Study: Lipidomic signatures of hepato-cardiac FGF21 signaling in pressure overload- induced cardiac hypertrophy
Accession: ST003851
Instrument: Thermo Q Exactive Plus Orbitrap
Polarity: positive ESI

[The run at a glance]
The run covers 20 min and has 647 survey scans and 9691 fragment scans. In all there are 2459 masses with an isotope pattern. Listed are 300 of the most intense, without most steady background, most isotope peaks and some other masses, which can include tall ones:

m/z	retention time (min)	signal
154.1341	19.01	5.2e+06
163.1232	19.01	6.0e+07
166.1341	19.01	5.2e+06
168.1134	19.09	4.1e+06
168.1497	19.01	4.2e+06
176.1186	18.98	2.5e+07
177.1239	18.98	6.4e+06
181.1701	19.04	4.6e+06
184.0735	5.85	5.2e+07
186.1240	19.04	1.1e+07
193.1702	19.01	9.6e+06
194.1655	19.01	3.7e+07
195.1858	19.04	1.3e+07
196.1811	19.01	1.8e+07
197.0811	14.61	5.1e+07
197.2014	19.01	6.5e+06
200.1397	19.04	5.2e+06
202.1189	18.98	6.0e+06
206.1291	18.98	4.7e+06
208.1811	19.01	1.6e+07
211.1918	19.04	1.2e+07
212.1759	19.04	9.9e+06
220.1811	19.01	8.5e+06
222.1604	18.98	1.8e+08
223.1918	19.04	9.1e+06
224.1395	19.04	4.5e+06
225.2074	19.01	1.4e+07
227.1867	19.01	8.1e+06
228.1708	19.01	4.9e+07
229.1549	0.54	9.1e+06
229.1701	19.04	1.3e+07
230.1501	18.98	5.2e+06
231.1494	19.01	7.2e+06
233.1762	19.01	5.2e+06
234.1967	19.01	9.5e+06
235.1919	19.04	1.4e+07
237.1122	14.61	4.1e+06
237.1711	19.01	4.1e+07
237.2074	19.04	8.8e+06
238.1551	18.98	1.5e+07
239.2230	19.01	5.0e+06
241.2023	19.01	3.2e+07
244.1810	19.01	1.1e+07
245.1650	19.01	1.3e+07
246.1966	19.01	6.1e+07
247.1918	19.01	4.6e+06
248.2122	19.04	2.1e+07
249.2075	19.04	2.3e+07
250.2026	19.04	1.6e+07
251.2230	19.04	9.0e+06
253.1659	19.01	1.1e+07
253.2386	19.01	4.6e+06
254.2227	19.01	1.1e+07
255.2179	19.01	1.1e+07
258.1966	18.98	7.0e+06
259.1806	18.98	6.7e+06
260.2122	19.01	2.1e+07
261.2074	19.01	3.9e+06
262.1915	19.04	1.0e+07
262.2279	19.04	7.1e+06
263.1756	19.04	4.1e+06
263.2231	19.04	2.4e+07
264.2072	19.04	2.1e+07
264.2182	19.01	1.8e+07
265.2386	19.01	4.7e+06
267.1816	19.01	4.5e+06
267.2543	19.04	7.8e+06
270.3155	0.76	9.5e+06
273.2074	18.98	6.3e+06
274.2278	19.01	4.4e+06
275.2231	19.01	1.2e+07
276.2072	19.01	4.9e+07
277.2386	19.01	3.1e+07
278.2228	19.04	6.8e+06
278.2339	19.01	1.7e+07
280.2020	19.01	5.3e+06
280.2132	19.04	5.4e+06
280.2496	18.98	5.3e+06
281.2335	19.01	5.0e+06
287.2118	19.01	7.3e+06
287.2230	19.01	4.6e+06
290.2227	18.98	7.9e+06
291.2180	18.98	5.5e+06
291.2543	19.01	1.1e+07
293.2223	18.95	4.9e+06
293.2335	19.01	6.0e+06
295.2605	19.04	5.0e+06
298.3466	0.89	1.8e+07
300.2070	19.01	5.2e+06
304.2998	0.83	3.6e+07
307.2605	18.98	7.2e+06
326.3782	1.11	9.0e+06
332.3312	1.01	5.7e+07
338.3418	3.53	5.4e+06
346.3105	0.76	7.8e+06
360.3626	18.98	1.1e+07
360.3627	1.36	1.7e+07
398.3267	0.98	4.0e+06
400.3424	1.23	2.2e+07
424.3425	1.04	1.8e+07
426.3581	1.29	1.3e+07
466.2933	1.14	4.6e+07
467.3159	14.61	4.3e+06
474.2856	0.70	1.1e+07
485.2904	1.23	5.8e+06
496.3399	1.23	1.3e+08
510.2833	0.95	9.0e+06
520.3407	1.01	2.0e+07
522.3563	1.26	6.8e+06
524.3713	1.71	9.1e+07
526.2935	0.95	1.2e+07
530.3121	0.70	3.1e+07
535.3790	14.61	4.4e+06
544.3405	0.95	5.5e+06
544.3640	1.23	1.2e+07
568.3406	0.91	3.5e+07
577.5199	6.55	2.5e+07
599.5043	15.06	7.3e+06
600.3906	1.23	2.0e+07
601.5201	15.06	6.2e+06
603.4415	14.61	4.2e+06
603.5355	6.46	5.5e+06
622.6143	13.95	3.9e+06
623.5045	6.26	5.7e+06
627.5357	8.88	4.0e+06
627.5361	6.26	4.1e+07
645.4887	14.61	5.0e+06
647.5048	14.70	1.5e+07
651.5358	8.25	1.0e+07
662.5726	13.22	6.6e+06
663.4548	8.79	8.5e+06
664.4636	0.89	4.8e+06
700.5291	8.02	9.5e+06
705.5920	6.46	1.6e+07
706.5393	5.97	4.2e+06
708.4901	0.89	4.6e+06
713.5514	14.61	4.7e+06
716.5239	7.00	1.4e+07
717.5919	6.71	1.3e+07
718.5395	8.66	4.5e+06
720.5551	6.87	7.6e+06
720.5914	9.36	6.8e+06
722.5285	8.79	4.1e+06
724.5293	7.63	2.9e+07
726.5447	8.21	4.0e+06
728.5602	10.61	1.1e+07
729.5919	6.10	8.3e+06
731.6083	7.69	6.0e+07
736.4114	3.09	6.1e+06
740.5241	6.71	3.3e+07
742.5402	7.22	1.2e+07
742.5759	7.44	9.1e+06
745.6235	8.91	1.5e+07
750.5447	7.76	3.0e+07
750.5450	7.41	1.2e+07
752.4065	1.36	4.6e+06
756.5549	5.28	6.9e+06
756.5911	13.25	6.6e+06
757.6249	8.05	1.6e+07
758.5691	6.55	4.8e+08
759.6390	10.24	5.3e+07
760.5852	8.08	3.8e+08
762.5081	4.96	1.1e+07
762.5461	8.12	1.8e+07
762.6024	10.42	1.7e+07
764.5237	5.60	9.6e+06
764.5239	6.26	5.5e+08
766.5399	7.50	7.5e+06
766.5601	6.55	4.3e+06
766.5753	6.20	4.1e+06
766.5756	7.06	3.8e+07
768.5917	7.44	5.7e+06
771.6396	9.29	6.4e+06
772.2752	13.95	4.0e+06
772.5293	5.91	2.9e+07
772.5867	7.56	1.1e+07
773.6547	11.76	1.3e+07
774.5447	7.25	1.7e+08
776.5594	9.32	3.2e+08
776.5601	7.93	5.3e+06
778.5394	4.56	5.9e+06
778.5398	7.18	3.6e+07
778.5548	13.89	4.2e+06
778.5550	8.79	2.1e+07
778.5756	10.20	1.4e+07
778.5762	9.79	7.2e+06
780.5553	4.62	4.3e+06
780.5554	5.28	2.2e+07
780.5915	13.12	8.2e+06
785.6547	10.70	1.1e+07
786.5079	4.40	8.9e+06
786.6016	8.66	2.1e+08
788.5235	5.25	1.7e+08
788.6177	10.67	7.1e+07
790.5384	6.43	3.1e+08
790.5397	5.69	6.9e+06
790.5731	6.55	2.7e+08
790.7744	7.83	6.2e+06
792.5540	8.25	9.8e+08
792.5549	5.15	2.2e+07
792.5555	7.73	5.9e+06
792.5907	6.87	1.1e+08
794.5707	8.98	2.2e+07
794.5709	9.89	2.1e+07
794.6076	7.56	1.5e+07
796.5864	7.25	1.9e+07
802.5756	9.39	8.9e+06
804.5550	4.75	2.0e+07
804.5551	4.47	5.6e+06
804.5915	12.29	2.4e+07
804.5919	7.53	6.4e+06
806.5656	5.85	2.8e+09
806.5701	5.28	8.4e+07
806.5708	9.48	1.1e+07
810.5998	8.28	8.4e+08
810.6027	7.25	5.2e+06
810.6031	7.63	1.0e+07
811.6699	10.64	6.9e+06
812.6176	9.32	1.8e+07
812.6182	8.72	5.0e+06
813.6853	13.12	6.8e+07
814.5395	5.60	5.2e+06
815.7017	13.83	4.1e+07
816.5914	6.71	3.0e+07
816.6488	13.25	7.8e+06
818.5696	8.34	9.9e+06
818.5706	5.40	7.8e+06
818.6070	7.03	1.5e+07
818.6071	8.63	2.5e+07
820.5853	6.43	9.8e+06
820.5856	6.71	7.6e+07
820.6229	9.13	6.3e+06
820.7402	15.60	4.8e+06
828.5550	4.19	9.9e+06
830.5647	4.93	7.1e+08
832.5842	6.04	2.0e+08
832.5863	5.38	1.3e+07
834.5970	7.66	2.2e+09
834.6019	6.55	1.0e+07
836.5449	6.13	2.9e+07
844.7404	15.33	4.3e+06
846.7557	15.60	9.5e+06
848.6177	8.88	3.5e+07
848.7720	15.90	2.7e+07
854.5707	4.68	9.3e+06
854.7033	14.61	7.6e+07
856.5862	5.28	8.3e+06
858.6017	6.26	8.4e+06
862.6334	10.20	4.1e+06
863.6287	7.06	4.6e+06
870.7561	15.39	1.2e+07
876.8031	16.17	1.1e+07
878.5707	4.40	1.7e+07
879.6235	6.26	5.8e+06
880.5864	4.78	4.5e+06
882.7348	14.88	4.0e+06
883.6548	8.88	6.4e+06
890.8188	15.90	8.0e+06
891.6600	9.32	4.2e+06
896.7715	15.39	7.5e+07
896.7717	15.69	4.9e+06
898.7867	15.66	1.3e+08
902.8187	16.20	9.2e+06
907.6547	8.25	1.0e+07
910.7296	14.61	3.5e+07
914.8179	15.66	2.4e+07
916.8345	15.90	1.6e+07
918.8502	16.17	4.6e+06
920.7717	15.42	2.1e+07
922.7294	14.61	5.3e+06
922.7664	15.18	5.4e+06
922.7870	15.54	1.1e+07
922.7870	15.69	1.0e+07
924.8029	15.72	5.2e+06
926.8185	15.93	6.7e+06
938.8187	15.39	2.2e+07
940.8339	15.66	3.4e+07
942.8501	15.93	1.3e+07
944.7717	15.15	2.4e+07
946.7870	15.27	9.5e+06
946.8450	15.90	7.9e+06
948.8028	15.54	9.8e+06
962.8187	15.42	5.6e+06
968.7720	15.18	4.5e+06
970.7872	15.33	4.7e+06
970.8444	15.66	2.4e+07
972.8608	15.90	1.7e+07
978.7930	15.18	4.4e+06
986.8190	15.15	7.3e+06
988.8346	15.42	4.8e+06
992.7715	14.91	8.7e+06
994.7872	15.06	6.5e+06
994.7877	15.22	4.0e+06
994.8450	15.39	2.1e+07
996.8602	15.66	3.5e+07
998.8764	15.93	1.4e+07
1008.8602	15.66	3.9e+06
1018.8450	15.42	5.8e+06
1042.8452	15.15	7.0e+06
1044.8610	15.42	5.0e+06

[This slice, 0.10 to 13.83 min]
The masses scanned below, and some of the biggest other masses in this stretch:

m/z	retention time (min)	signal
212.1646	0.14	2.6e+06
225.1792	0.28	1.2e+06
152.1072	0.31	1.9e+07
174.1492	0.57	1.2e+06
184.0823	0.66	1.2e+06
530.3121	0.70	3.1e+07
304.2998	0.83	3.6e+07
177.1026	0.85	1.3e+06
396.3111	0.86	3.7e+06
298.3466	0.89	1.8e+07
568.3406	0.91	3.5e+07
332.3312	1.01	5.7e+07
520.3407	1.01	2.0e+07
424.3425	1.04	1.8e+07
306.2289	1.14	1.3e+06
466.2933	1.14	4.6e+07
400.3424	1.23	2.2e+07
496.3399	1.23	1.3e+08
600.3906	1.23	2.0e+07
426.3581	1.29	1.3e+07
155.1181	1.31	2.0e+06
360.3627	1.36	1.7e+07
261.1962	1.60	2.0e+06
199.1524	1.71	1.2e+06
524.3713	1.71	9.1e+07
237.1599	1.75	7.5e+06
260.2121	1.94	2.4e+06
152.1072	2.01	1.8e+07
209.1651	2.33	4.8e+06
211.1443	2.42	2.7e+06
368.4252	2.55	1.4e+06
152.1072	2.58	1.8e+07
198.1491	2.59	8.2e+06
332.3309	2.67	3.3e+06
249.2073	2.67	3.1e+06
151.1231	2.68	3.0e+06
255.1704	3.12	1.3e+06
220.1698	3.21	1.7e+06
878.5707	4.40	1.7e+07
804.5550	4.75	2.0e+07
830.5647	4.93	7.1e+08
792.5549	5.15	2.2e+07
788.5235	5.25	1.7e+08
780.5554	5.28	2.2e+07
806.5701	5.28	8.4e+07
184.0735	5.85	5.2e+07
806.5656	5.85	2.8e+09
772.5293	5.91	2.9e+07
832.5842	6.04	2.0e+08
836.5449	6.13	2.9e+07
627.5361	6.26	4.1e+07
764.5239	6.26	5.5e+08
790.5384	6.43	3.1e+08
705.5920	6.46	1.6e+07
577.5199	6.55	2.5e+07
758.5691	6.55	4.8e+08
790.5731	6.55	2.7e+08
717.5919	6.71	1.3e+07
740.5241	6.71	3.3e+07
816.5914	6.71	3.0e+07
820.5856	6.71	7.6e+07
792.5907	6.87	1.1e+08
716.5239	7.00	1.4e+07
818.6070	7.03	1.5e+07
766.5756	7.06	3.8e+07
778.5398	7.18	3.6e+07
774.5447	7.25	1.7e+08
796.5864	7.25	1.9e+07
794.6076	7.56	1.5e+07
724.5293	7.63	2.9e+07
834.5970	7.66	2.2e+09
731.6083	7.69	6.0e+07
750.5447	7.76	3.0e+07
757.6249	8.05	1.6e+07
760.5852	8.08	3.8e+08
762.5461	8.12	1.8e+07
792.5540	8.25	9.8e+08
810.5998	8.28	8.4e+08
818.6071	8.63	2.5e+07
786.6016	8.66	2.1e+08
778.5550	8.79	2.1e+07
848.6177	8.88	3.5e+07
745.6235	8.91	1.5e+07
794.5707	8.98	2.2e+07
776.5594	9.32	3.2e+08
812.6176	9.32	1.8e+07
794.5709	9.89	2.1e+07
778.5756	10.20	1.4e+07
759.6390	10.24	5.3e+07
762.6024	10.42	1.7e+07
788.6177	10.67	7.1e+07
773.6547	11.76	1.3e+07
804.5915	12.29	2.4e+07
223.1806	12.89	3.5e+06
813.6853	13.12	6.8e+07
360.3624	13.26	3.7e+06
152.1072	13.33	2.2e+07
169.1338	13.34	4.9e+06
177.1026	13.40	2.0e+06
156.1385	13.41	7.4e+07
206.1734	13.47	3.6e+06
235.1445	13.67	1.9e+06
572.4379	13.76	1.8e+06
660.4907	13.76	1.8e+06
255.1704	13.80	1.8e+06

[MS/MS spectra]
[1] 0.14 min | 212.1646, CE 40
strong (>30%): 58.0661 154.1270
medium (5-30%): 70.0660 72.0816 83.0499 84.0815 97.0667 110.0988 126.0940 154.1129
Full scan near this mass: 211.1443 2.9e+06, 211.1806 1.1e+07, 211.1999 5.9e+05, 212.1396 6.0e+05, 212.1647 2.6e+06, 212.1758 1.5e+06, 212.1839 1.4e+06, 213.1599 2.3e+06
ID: Tentative composition C12H22NO2+. The call may need more than this one scan. The spectrum may be mixed.
Peak formulas, by exact mass:
  84.0815 = C5H10N+
  83.0499 = C5H7O+
  72.0816 = C4H10N+
  70.0660 = C4H8N+
  58.0661 = C3H8N+

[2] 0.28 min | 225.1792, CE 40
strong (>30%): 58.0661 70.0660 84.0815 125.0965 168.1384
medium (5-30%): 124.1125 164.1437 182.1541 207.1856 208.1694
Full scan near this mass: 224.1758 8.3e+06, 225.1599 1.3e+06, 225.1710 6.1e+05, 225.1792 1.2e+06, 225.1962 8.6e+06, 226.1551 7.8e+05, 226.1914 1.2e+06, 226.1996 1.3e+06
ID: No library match. No formula scored well. The spectrum may be mixed.

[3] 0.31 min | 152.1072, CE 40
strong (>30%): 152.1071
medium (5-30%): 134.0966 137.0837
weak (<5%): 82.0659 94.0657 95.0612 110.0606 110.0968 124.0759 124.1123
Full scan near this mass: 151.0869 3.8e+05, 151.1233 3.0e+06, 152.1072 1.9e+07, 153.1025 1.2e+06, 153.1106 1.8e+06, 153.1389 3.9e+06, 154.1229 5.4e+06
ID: Ion C9H14NO+, likely [M+H]+ of C9H13NO; structure open.
Peak formulas, by exact mass:
  152.1071 = C9H14NO+ (precursor)
  137.0837 = C8H11NO+•
  124.1123 = C8H14N+ (CO lost)
  124.0759 = C7H10NO+ (C2H4 lost)
  110.0968 = C7H12N+ (C2H2O lost)
  110.0606 = C6H8NO+ (C3H6 lost)
  94.0657 = C6H8N+ (C3H6O lost)
  82.0659 = C5H8N+ (C4H6O lost)

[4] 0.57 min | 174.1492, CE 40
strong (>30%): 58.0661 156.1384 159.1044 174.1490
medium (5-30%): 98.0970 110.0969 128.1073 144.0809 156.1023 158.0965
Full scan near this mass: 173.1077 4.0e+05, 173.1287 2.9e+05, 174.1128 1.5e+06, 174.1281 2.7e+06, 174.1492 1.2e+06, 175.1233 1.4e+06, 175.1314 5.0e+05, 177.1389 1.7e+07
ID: Ion C9H20NO2+, likely [M+H]+ of C9H19NO2; structure open. The spectrum may be mixed.
Peak formulas, by exact mass:
  174.1490 = C9H20NO2+ (precursor)
  156.1384 = C9H18NO+ (H2O lost)
  128.1073 = C7H14NO+ (C2H6O lost)
  110.0969 = C7H12N+
  98.0970 = C6H12N+ (C3H8O2 lost)
  58.0661 = C3H8N+

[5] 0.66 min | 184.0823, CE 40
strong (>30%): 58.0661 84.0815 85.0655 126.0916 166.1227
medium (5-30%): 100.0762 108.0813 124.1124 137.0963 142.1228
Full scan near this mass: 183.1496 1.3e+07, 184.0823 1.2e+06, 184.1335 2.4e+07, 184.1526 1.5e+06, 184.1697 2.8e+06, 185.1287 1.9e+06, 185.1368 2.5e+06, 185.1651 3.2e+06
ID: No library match. No formula scored well. The spectrum may be mixed.

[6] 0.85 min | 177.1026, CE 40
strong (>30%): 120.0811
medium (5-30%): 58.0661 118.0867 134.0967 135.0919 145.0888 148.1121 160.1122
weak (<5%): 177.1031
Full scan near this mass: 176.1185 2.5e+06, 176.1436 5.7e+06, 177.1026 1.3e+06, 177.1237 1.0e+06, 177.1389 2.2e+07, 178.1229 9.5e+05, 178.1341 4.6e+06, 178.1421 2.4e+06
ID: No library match. No formula scored well. The spectrum may be mixed.

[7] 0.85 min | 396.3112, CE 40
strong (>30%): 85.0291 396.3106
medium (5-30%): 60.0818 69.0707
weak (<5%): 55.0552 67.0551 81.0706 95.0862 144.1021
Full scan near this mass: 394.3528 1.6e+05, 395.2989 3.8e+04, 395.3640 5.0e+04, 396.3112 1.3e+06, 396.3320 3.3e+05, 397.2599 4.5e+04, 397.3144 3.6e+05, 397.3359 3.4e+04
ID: Fragments are those of a acylcarnitine. Mass fits CAR 16:2, C23H41NO4, as [M+H]+. Double-bond position and branching are not determined.
Peak formulas, by exact mass:
  396.3106 = C23H42NO4+ (precursor)
  85.0291 = C4H5O2+
  81.0706 = C6H9+
  69.0707 = C5H9+
  60.0818 = C3H10N+
  55.0552 = C4H7+

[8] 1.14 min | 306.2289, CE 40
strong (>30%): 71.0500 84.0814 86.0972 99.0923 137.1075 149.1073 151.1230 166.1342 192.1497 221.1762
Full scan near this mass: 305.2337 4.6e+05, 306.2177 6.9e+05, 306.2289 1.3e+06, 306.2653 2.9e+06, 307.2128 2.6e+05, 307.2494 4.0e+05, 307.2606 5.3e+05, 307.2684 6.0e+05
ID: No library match. No formula scored well. By mass alone: 99.0923 C5H11N2+, 86.0972 C5H12N+, 84.0814 C5H10N+, 71.0500 C4H7O+. Possible markers: 86.0972 (leucine or isoleucine immonium), 84.0814 (lysine or pipecolate immonium). The spectrum may be mixed.

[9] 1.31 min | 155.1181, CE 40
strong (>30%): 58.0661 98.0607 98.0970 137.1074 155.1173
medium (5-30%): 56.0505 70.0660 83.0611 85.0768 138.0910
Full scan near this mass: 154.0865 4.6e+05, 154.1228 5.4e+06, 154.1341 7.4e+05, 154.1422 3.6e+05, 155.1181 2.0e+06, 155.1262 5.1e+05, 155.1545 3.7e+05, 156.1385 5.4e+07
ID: Ion C8H15N2O+, likely [M+H]+ of C8H14N2O; structure open.
Peak formulas, by exact mass:
  155.1173 = C8H15N2O+ (precursor)
  137.1074 = C8H13N2+ (H2O lost)
  98.0970 = C6H12N+ (C2H3NO lost)
  98.0607 = C5H8NO+ (C3H7N lost)
  85.0768 = C4H9N2+ (C4H6O lost)
  83.0611 = C4H7N2+ (C4H8O lost)
  70.0660 = C4H8N+ (C4H7NO lost)
  58.0661 = C3H8N+ (C5H7NO lost)
  56.0505 = C3H6N+ (C5H9NO lost)

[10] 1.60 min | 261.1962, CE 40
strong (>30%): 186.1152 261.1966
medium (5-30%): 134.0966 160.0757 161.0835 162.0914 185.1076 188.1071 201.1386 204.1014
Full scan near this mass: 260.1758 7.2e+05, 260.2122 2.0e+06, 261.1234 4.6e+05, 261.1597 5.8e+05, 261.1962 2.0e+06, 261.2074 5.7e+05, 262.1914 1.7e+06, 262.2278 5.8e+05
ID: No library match. No formula scored well. The spectrum may be mixed.

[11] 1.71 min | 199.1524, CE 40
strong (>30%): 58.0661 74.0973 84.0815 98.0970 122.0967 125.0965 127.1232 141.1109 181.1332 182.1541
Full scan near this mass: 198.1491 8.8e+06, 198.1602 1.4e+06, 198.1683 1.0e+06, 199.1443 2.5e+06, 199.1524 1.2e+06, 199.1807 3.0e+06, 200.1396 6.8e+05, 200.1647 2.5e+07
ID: Composition C11H20NO2+; not identified further. The selected precursor is its M+1 isotope peak. The spectrum may be mixed.

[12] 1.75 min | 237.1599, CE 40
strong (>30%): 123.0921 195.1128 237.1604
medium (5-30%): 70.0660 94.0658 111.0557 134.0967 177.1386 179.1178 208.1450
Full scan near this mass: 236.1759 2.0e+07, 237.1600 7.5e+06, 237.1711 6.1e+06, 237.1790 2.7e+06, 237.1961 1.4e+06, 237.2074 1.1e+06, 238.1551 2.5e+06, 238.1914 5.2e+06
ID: Composition C13H21N2O2+; not identified further. Another ion of the same compound would help confirm this. The spectrum may be mixed.
Peak formulas, by exact mass:
  237.1604 = C13H21N2O2+ (precursor)
  123.0921 = C7H11N2+
  111.0557 = C5H7N2O+
  94.0658 = C6H8N+
  70.0660 = C4H8N+

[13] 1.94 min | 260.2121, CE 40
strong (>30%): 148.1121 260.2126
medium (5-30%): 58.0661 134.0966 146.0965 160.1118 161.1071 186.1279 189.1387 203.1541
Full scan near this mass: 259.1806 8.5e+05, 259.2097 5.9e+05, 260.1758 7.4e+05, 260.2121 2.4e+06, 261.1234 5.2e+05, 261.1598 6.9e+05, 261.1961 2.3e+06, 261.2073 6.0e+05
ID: Tentative composition C16H26N3+. Another ion of the same compound would help confirm this.
Peak formulas, by exact mass:
  260.2126 = C16H26N3+ (precursor)
  189.1387 = C12H17N2+ (C4H9N lost)
  186.1279 = C13H16N+ (C3H10N2 lost)
  148.1121 = C10H14N+
  146.0965 = C10H12N+
  58.0661 = C3H8N+

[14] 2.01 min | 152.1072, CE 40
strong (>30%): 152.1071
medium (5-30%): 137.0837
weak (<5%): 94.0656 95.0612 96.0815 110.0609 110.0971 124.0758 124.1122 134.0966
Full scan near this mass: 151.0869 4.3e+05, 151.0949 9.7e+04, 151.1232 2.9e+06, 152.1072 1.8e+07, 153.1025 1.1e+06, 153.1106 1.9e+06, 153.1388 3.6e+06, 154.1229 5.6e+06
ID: Ion C9H14NO+, likely [M+H]+ of C9H13NO; structure open.
Peak formulas, by exact mass:
  152.1071 = C9H14NO+ (precursor)
  137.0837 = C8H11NO+•
  124.1122 = C8H14N+ (CO lost)
  124.0758 = C7H10NO+ (C2H4 lost)
  110.0971 = C7H12N+ (C2H2O lost)
  110.0609 = C6H8NO+ (C3H6 lost)
  96.0815 = C6H10N+ (C3H4O lost)
  94.0656 = C6H8N+ (C3H6O lost)

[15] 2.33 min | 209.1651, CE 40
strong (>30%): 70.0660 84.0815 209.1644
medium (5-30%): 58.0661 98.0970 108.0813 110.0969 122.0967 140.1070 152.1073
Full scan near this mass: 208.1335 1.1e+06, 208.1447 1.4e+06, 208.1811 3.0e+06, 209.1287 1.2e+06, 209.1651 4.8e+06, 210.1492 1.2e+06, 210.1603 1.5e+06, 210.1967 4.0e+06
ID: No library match. No formula scored well. By mass alone: 110.0969 C7H12N+, 108.0813 C7H10N+, 98.0970 C6H12N+, 84.0815 C5H10N+, 70.0660 C4H8N+. Possible markers: 84.0815 (lysine or pipecolate immonium), 70.0660 (proline immonium).

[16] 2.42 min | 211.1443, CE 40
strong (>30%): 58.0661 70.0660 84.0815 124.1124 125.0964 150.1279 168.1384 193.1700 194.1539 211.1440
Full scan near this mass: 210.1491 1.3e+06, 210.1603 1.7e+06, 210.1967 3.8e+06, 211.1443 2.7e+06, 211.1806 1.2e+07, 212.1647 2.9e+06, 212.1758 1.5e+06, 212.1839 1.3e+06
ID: Ion C11H19N2O2+, likely [M+H]+ of C11H18N2O2; structure open. The spectrum may be mixed.
Peak formulas, by exact mass:
  211.1440 = C11H19N2O2+ (precursor)
  168.1384 = C10H18NO+ (HNCO lost)
  150.1279 = C10H16N+ (CH3NO2 lost)
  125.0964 = C8H13O+ (C3H6N2O lost)
  124.1124 = C8H14N+ (C3H5NO2 lost)
  84.0815 = C5H10N+
  70.0660 = C4H8N+
  58.0661 = C3H8N+

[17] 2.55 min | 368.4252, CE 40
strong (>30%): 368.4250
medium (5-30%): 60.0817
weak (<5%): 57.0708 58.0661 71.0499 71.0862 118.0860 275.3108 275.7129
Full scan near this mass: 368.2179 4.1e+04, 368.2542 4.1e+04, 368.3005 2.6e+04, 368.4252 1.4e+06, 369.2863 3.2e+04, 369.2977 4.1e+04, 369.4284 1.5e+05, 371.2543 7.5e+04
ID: [M]+ of C25H54N; probably docosyl(trimethyl)azanium, CCCCCCCCCCCCCCCCCCCCCC[N+](C)(C)C or a near isomer.
Peak formulas, by exact mass:
  368.4250 = C25H54N+ (precursor)
  71.0862 = C5H11+
  60.0817 = C3H10N+
  58.0661 = C3H8N+
  57.0708 = C4H9+

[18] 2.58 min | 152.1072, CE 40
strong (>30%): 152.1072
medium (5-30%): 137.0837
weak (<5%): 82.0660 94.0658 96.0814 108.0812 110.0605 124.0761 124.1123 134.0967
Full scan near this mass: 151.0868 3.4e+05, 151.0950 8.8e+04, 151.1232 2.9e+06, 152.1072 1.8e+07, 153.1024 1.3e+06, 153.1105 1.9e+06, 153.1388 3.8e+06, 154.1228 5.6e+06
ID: Ion C9H14NO+, likely [M+H]+ of C9H13NO; structure open.
Peak formulas, by exact mass:
  152.1072 = C9H14NO+ (precursor)
  137.0837 = C8H11NO+•
  124.1123 = C8H14N+ (CO lost)
  124.0761 = C7H10NO+ (C2H4 lost)
  110.0605 = C6H8NO+ (C3H6 lost)
  108.0812 = C7H10N+ (C2H4O lost)
  96.0814 = C6H10N+ (C3H4O lost)
  94.0658 = C6H8N+ (C3H6O lost)
  82.0660 = C5H8N+ (C4H6O lost)

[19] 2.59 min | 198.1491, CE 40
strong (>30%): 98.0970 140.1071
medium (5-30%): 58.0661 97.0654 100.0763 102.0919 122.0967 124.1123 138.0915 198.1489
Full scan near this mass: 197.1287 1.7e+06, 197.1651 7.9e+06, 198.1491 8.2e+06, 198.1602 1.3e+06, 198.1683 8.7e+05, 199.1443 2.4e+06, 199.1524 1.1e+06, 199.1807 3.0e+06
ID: Ion C11H20NO2+, likely [M+H]+ of C11H19NO2; structure open.
Peak formulas, by exact mass:
  198.1489 = C11H20NO2+ (precursor)
  140.1071 = C8H14NO+ (C3H6O lost)
  138.0915 = C8H12NO+ (C3H8O lost)
  124.1123 = C8H14N+ (C3H6O2 lost)
  102.0919 = C5H12NO+ (C6H8O lost)
  100.0763 = C5H10NO+ (C6H10O lost)
  98.0970 = C6H12N+
  97.0654 = C6H9O+
  58.0661 = C3H8N+

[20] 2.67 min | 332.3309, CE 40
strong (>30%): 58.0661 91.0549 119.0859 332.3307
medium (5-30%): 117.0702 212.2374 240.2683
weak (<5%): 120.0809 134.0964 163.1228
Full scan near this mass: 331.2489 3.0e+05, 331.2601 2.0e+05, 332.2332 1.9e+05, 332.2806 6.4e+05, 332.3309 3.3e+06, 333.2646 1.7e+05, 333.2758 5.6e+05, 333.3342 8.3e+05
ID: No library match. No formula scored well. By mass alone: 119.0859 C9H11+, 117.0702 C9H9+, 91.0549 C7H7+. Possible markers: 91.0549 (benzyl or tropylium).

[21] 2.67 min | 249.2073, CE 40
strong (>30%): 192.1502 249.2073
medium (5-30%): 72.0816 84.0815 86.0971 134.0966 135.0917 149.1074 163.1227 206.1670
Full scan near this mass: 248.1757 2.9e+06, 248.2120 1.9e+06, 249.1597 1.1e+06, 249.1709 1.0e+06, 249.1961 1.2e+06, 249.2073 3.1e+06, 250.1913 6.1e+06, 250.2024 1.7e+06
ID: Tentative composition C14H25N4+. Another ion of the same compound would help confirm this. The spectrum may be mixed.
Peak formulas, by exact mass:
  249.2073 = C14H25N4+ (precursor)
  206.1670 = C12H20N3+ (C2H5N lost)
  192.1502 = C11H18N3+ (C3H7N lost)
  149.1074 = C9H13N2+
  86.0971 = C5H12N+
  84.0815 = C5H10N+
  72.0816 = C4H10N+

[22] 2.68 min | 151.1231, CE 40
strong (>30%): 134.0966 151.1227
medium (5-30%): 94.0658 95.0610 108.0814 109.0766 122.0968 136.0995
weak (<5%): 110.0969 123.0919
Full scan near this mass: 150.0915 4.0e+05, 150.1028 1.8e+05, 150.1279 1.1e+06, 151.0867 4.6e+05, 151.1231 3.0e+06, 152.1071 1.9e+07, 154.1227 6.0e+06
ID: Ion C9H15N2+, likely [M+H]+ of C9H14N2; structure open.
Peak formulas, by exact mass:
  151.1227 = C9H15N2+ (precursor)
  123.0919 = C7H11N2+ (C2H4 lost)
  110.0969 = C7H12N+ (C2H3N lost)
  109.0766 = C6H9N2+ (C3H6 lost)
  108.0814 = C7H10N+ (C2H5N lost)
  95.0610 = C5H7N2+ (C4H8 lost)
  94.0658 = C6H8N+ (C3H7N lost)

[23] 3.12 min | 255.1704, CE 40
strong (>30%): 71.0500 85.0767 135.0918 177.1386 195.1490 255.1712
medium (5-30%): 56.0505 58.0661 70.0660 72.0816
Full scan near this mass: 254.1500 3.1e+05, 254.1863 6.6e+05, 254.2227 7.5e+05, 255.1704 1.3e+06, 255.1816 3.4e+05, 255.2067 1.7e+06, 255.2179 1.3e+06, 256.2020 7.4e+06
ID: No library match. No formula scored well. Neutral losses: C2H4O2 to 195.1490. By mass alone: 85.0767 C4H9N2+, 72.0816 C4H10N+, 71.0500 C4H7O+, 70.0660 C4H8N+. Possible markers: 70.0660 (proline immonium). The spectrum may be mixed.

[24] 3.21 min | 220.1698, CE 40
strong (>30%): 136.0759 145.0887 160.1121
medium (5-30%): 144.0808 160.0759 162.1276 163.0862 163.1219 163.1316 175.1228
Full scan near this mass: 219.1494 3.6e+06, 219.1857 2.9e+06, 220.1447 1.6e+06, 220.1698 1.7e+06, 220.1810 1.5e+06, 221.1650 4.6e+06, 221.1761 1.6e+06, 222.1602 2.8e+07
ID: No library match. No formula scored well. The spectrum may be mixed.

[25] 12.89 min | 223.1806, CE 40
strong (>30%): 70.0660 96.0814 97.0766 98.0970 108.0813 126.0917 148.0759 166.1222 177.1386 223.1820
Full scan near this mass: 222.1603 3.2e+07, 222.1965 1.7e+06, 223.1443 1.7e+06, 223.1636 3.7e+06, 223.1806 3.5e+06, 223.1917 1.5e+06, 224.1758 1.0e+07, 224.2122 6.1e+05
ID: Tentative composition C13H23N2O+. Another ion of the same compound would help confirm this. The spectrum may be mixed.
Peak formulas, by exact mass:
  223.1820 = C13H23N2O+ (precursor)
  126.0917 = C7H12NO+ (C6H11N lost)
  108.0813 = C7H10N+
  98.0970 = C6H12N+
  97.0766 = C5H9N2+
  96.0814 = C6H10N+
  70.0660 = C4H8N+

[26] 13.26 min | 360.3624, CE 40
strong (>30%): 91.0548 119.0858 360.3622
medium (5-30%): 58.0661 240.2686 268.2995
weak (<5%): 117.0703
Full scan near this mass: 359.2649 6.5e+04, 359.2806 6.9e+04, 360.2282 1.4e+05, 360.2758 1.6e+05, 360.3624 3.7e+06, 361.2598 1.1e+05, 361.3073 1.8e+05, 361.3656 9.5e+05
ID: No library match. No formula scored well. By mass alone: 119.0858 C9H11+, 117.0703 C9H9+, 91.0548 C7H7+. Possible markers: 91.0548 (benzyl or tropylium).

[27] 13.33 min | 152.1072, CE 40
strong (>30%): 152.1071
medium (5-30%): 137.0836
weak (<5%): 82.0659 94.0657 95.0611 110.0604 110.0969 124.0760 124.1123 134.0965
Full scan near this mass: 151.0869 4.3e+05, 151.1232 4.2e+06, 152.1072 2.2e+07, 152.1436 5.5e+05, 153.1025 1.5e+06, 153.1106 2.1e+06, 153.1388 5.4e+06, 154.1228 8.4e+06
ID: Ion C9H14NO+, likely [M+H]+ of C9H13NO; structure open.
Peak formulas, by exact mass:
  152.1071 = C9H14NO+ (precursor)
  137.0836 = C8H11NO+•
  124.1123 = C8H14N+ (CO lost)
  124.0760 = C7H10NO+ (C2H4 lost)
  110.0969 = C7H12N+ (C2H2O lost)
  110.0604 = C6H8NO+ (C3H6 lost)
  94.0657 = C6H8N+ (C3H6O lost)
  82.0659 = C5H8N+ (C4H6O lost)

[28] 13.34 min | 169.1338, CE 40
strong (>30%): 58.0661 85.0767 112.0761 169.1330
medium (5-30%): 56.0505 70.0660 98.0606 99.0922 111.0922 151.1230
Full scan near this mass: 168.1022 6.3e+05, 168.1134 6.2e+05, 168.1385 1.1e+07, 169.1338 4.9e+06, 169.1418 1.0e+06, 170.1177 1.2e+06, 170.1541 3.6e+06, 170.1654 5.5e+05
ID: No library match. No formula scored well. Neutral losses: H2O to 151.1230. By mass alone: 112.0761 C6H10NO+, 111.0922 C6H11N2+, 99.0922 C5H11N2+, 98.0606 C5H8NO+, 85.0767 C4H9N2+, 70.0660 C4H8N+. Possible markers: 70.0660 (proline immonium).

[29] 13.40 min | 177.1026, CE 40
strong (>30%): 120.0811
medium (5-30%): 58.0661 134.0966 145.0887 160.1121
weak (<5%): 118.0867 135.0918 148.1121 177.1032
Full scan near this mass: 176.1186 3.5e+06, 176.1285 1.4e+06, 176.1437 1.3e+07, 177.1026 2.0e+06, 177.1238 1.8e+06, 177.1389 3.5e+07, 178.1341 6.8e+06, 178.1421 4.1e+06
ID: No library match. No formula scored well. The spectrum may be mixed.

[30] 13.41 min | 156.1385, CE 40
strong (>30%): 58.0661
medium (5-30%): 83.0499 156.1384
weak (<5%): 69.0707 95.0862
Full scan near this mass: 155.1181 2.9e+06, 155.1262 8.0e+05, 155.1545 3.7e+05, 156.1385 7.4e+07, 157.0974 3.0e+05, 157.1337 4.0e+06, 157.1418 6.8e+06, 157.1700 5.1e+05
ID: [M+H]+ of C9H17NO, probably Triacetonamine, CC1(C)CC(=O)CC(C)(C)N1.
Chance of each structure for C9H17NO [M+H]+:
  Triacetonamine, CC1(C)CC(=O)CC(C)(C)N1 (0.85)
  none of these (0.15)
Peak formulas, by exact mass:
  156.1384 = C9H18NO+ (precursor)
  83.0499 = C5H7O+ (C4H11N lost)
  58.0661 = C3H8N+ (C6H10O lost)

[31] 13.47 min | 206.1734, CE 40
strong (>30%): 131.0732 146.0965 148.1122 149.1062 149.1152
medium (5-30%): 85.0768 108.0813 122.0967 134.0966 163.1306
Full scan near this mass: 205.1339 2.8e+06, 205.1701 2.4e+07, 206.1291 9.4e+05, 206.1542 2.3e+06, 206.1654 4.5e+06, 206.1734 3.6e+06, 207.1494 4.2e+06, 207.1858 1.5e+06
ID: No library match. No formula scored well. The spectrum may be mixed.

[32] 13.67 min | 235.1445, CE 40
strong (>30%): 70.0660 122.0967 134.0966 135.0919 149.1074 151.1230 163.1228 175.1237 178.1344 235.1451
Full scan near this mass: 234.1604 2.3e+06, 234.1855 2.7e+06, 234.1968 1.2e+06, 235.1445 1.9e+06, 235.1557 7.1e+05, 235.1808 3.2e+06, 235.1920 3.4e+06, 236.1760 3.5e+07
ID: Tentative composition C13H19N2O2+. Another ion of the same compound would help confirm this. The spectrum may be mixed.
Peak formulas, by exact mass:
  235.1451 = C13H19N2O2+ (precursor)
  175.1237 = C11H15N2+ (C2H4O2 lost)
  151.1230 = C9H15N2+ (C4H4O2 lost)
  149.1074 = C9H13N2+ (C4H6O2 lost)
  70.0660 = C4H8N+

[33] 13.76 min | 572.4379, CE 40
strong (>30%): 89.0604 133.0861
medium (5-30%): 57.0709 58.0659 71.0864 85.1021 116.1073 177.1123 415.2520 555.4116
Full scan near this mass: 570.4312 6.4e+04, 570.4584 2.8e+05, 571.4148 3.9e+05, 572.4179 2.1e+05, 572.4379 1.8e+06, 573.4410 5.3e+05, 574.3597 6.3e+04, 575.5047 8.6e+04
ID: [M+NH4]+ of C28H58O10; a weak lead is CCCCCCCCCCOCCOCCOCCOCCOCCOCCOCCOCCOCCO or something close to it. Class: Organooxygen compounds.
Peak formulas, by exact mass:
  555.4116 = C28H59O10+ (NH3 lost)
  177.1123 = C8H17O4+
  133.0861 = C6H13O3+
  89.0604 = C4H9O2+
  85.1021 = C6H13+
  71.0864 = C5H11+
  57.0709 = C4H9+

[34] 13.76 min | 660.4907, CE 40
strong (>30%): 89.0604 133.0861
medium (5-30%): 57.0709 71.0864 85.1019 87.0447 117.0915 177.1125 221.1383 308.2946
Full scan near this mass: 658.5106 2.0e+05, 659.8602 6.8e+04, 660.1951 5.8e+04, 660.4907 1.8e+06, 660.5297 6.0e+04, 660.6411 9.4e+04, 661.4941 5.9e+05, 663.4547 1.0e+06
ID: [M+NH4]+ of C32H66O12; a weak lead is CCCCCCCCCCOCCOCCOCCOCCOCCOCCOCCOCCOCCOCCOCCO or something close to it.
Peak formulas, by exact mass:
  177.1125 = C8H17O4+
  133.0861 = C6H13O3+
  117.0915 = C6H13O2+
  89.0604 = C4H9O2+
  87.0447 = C4H7O2+
  85.1019 = C6H13+
  71.0864 = C5H11+
  57.0709 = C4H9+

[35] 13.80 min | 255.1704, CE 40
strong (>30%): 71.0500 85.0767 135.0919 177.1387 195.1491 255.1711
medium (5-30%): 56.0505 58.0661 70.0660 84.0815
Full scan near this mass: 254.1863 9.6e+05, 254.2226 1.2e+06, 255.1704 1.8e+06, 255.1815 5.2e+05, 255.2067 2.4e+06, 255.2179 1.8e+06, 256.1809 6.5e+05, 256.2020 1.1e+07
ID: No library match. No formula scored well. Neutral losses: C2H4O2 to 195.1491. By mass alone: 85.0767 C4H9N2+, 84.0815 C5H10N+, 71.0500 C4H7O+, 70.0660 C4H8N+. Possible markers: 84.0815 (lysine or pipecolate immonium), 70.0660 (proline immonium). The spectrum may be mixed.

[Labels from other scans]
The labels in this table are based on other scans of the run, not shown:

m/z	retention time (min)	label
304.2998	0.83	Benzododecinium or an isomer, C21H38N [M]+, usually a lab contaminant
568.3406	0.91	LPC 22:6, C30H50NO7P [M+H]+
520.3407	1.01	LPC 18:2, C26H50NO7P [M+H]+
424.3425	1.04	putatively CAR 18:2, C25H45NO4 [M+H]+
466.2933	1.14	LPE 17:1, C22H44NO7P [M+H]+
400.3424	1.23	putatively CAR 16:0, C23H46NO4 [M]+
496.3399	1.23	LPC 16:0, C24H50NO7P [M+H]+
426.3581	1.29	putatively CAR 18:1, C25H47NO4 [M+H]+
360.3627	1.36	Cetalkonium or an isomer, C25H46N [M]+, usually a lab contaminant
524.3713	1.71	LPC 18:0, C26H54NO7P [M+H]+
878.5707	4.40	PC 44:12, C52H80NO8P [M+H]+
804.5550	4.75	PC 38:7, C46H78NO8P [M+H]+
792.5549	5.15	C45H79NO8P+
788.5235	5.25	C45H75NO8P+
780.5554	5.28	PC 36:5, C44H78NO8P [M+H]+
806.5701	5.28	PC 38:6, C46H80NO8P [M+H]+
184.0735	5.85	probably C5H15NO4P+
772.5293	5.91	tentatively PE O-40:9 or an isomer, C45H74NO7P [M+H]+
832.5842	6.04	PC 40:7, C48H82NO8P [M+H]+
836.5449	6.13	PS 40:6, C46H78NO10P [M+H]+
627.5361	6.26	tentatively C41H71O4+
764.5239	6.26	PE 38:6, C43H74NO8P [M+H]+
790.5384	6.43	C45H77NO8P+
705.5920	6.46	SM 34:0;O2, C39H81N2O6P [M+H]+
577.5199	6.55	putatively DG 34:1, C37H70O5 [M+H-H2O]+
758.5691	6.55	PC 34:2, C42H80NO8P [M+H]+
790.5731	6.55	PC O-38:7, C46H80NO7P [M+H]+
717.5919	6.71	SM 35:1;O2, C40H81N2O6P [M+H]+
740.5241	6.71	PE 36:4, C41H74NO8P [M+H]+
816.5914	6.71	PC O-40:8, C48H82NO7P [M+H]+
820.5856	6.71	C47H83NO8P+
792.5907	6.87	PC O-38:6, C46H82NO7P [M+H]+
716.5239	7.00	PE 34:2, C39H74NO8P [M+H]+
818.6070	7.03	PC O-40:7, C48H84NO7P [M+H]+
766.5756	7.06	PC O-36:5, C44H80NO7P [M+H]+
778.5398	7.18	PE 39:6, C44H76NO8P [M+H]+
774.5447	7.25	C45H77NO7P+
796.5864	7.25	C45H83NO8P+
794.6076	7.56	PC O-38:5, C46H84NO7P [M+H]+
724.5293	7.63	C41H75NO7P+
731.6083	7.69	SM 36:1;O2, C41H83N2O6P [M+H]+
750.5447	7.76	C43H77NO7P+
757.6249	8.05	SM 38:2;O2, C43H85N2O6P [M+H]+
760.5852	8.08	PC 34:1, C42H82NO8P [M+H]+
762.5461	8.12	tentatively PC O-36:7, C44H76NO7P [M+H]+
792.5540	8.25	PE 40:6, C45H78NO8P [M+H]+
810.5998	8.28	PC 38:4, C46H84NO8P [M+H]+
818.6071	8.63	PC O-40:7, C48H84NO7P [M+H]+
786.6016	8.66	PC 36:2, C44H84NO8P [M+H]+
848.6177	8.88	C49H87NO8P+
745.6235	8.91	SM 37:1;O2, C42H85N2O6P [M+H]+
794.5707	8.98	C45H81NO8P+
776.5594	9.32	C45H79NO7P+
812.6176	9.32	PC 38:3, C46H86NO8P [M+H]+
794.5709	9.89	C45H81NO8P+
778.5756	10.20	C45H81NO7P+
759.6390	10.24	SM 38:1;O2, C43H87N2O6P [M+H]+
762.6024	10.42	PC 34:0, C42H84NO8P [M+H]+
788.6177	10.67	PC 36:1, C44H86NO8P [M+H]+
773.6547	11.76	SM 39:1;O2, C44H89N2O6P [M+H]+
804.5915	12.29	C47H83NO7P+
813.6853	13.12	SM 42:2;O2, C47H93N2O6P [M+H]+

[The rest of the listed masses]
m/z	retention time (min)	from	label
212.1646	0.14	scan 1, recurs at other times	tentatively C12H22NO2+ (the spectrum may be mixed) (perhaps background, or a peak's tail)
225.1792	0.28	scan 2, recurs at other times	no label (perhaps background, or a peak's tail)
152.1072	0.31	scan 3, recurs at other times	probably C9H13NO [M+H]+ (perhaps background, or a peak's tail)
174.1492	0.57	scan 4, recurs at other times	probably C9H19NO2 [M+H]+ (the spectrum may be mixed) (perhaps background, or a peak's tail)
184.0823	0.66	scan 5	no label
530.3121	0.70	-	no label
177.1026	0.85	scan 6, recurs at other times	no label (perhaps background, or a peak's tail)
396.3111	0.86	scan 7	CAR 16:2, C23H41NO4 [M+H]+
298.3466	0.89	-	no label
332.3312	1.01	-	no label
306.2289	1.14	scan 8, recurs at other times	no label (perhaps background, or a peak's tail)
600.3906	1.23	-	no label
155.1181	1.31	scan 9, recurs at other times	probably C8H14N2O [M+H]+ (perhaps background, or a peak's tail)
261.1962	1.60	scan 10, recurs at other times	no label (perhaps background, or a peak's tail)
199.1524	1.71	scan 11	perhaps an isotope peak of C11H20NO2+
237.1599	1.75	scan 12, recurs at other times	probably C13H21N2O2+ (the spectrum may be mixed) (perhaps background, or a peak's tail)
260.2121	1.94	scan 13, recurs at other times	tentatively C16H26N3+ (perhaps background, or a peak's tail)
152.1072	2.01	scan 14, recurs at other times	probably C9H13NO [M+H]+ (perhaps background, or a peak's tail)
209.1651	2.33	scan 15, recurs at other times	no label (perhaps background, or a peak's tail)
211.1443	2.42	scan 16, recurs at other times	probably C11H18N2O2 [M+H]+ (the spectrum may be mixed) (perhaps background, or a peak's tail)
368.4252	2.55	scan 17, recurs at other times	likely docosyl(trimethyl)azanium or an isomer, C25H54N [M]+, usually a lab contaminant (perhaps background, or a peak's tail)
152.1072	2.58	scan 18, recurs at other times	probably C9H13NO [M+H]+ (perhaps background, or a peak's tail)
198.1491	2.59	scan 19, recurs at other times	probably C11H19NO2 [M+H]+ (perhaps background, or a peak's tail)
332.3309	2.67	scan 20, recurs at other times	no label (perhaps background, or a peak's tail)
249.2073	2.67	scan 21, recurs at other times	tentatively C14H25N4+ (the spectrum may be mixed) (perhaps background, or a peak's tail)
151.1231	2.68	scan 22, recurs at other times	probably C9H14N2 [M+H]+ (perhaps background, or a peak's tail)
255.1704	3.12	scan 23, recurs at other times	no label (perhaps background, or a peak's tail)
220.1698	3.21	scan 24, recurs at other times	no label (perhaps background, or a peak's tail)
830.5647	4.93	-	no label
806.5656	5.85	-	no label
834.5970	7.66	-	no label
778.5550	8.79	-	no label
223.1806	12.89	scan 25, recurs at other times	tentatively C13H23N2O+ (the spectrum may be mixed) (perhaps background, or a peak's tail)
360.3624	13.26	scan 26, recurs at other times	no label (perhaps background, or a peak's tail)
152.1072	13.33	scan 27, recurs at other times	probably C9H13NO [M+H]+ (perhaps background, or a peak's tail)
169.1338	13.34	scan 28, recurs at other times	no label (perhaps background, or a peak's tail)
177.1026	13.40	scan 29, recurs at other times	no label (perhaps background, or a peak's tail)
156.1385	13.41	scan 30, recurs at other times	likely Triacetonamine, C9H17NO [M+H]+, usually a lab contaminant (perhaps background, or a peak's tail)
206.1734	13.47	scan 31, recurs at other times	no label (perhaps background, or a peak's tail)
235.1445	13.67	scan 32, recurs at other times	tentatively C13H19N2O2+ (the spectrum may be mixed) (perhaps background, or a peak's tail)
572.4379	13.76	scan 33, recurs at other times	tentatively CCCCCCCCCCOCCOCCOCCOCCOCCOCCOCCOCCOCCO or an isomer, C28H58O10 [M+NH4]+, usually a lab contaminant (perhaps background, or a peak's tail)
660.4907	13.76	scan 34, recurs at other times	tentatively CCCCCCCCCCOCCOCCOCCOCCOCCOCCOCCOCCOCCOCCOCCO or an isomer, C32H66O12 [M+NH4]+, usually a lab contaminant (perhaps background, or a peak's tail)
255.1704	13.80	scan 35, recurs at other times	no label (perhaps background, or a peak's tail)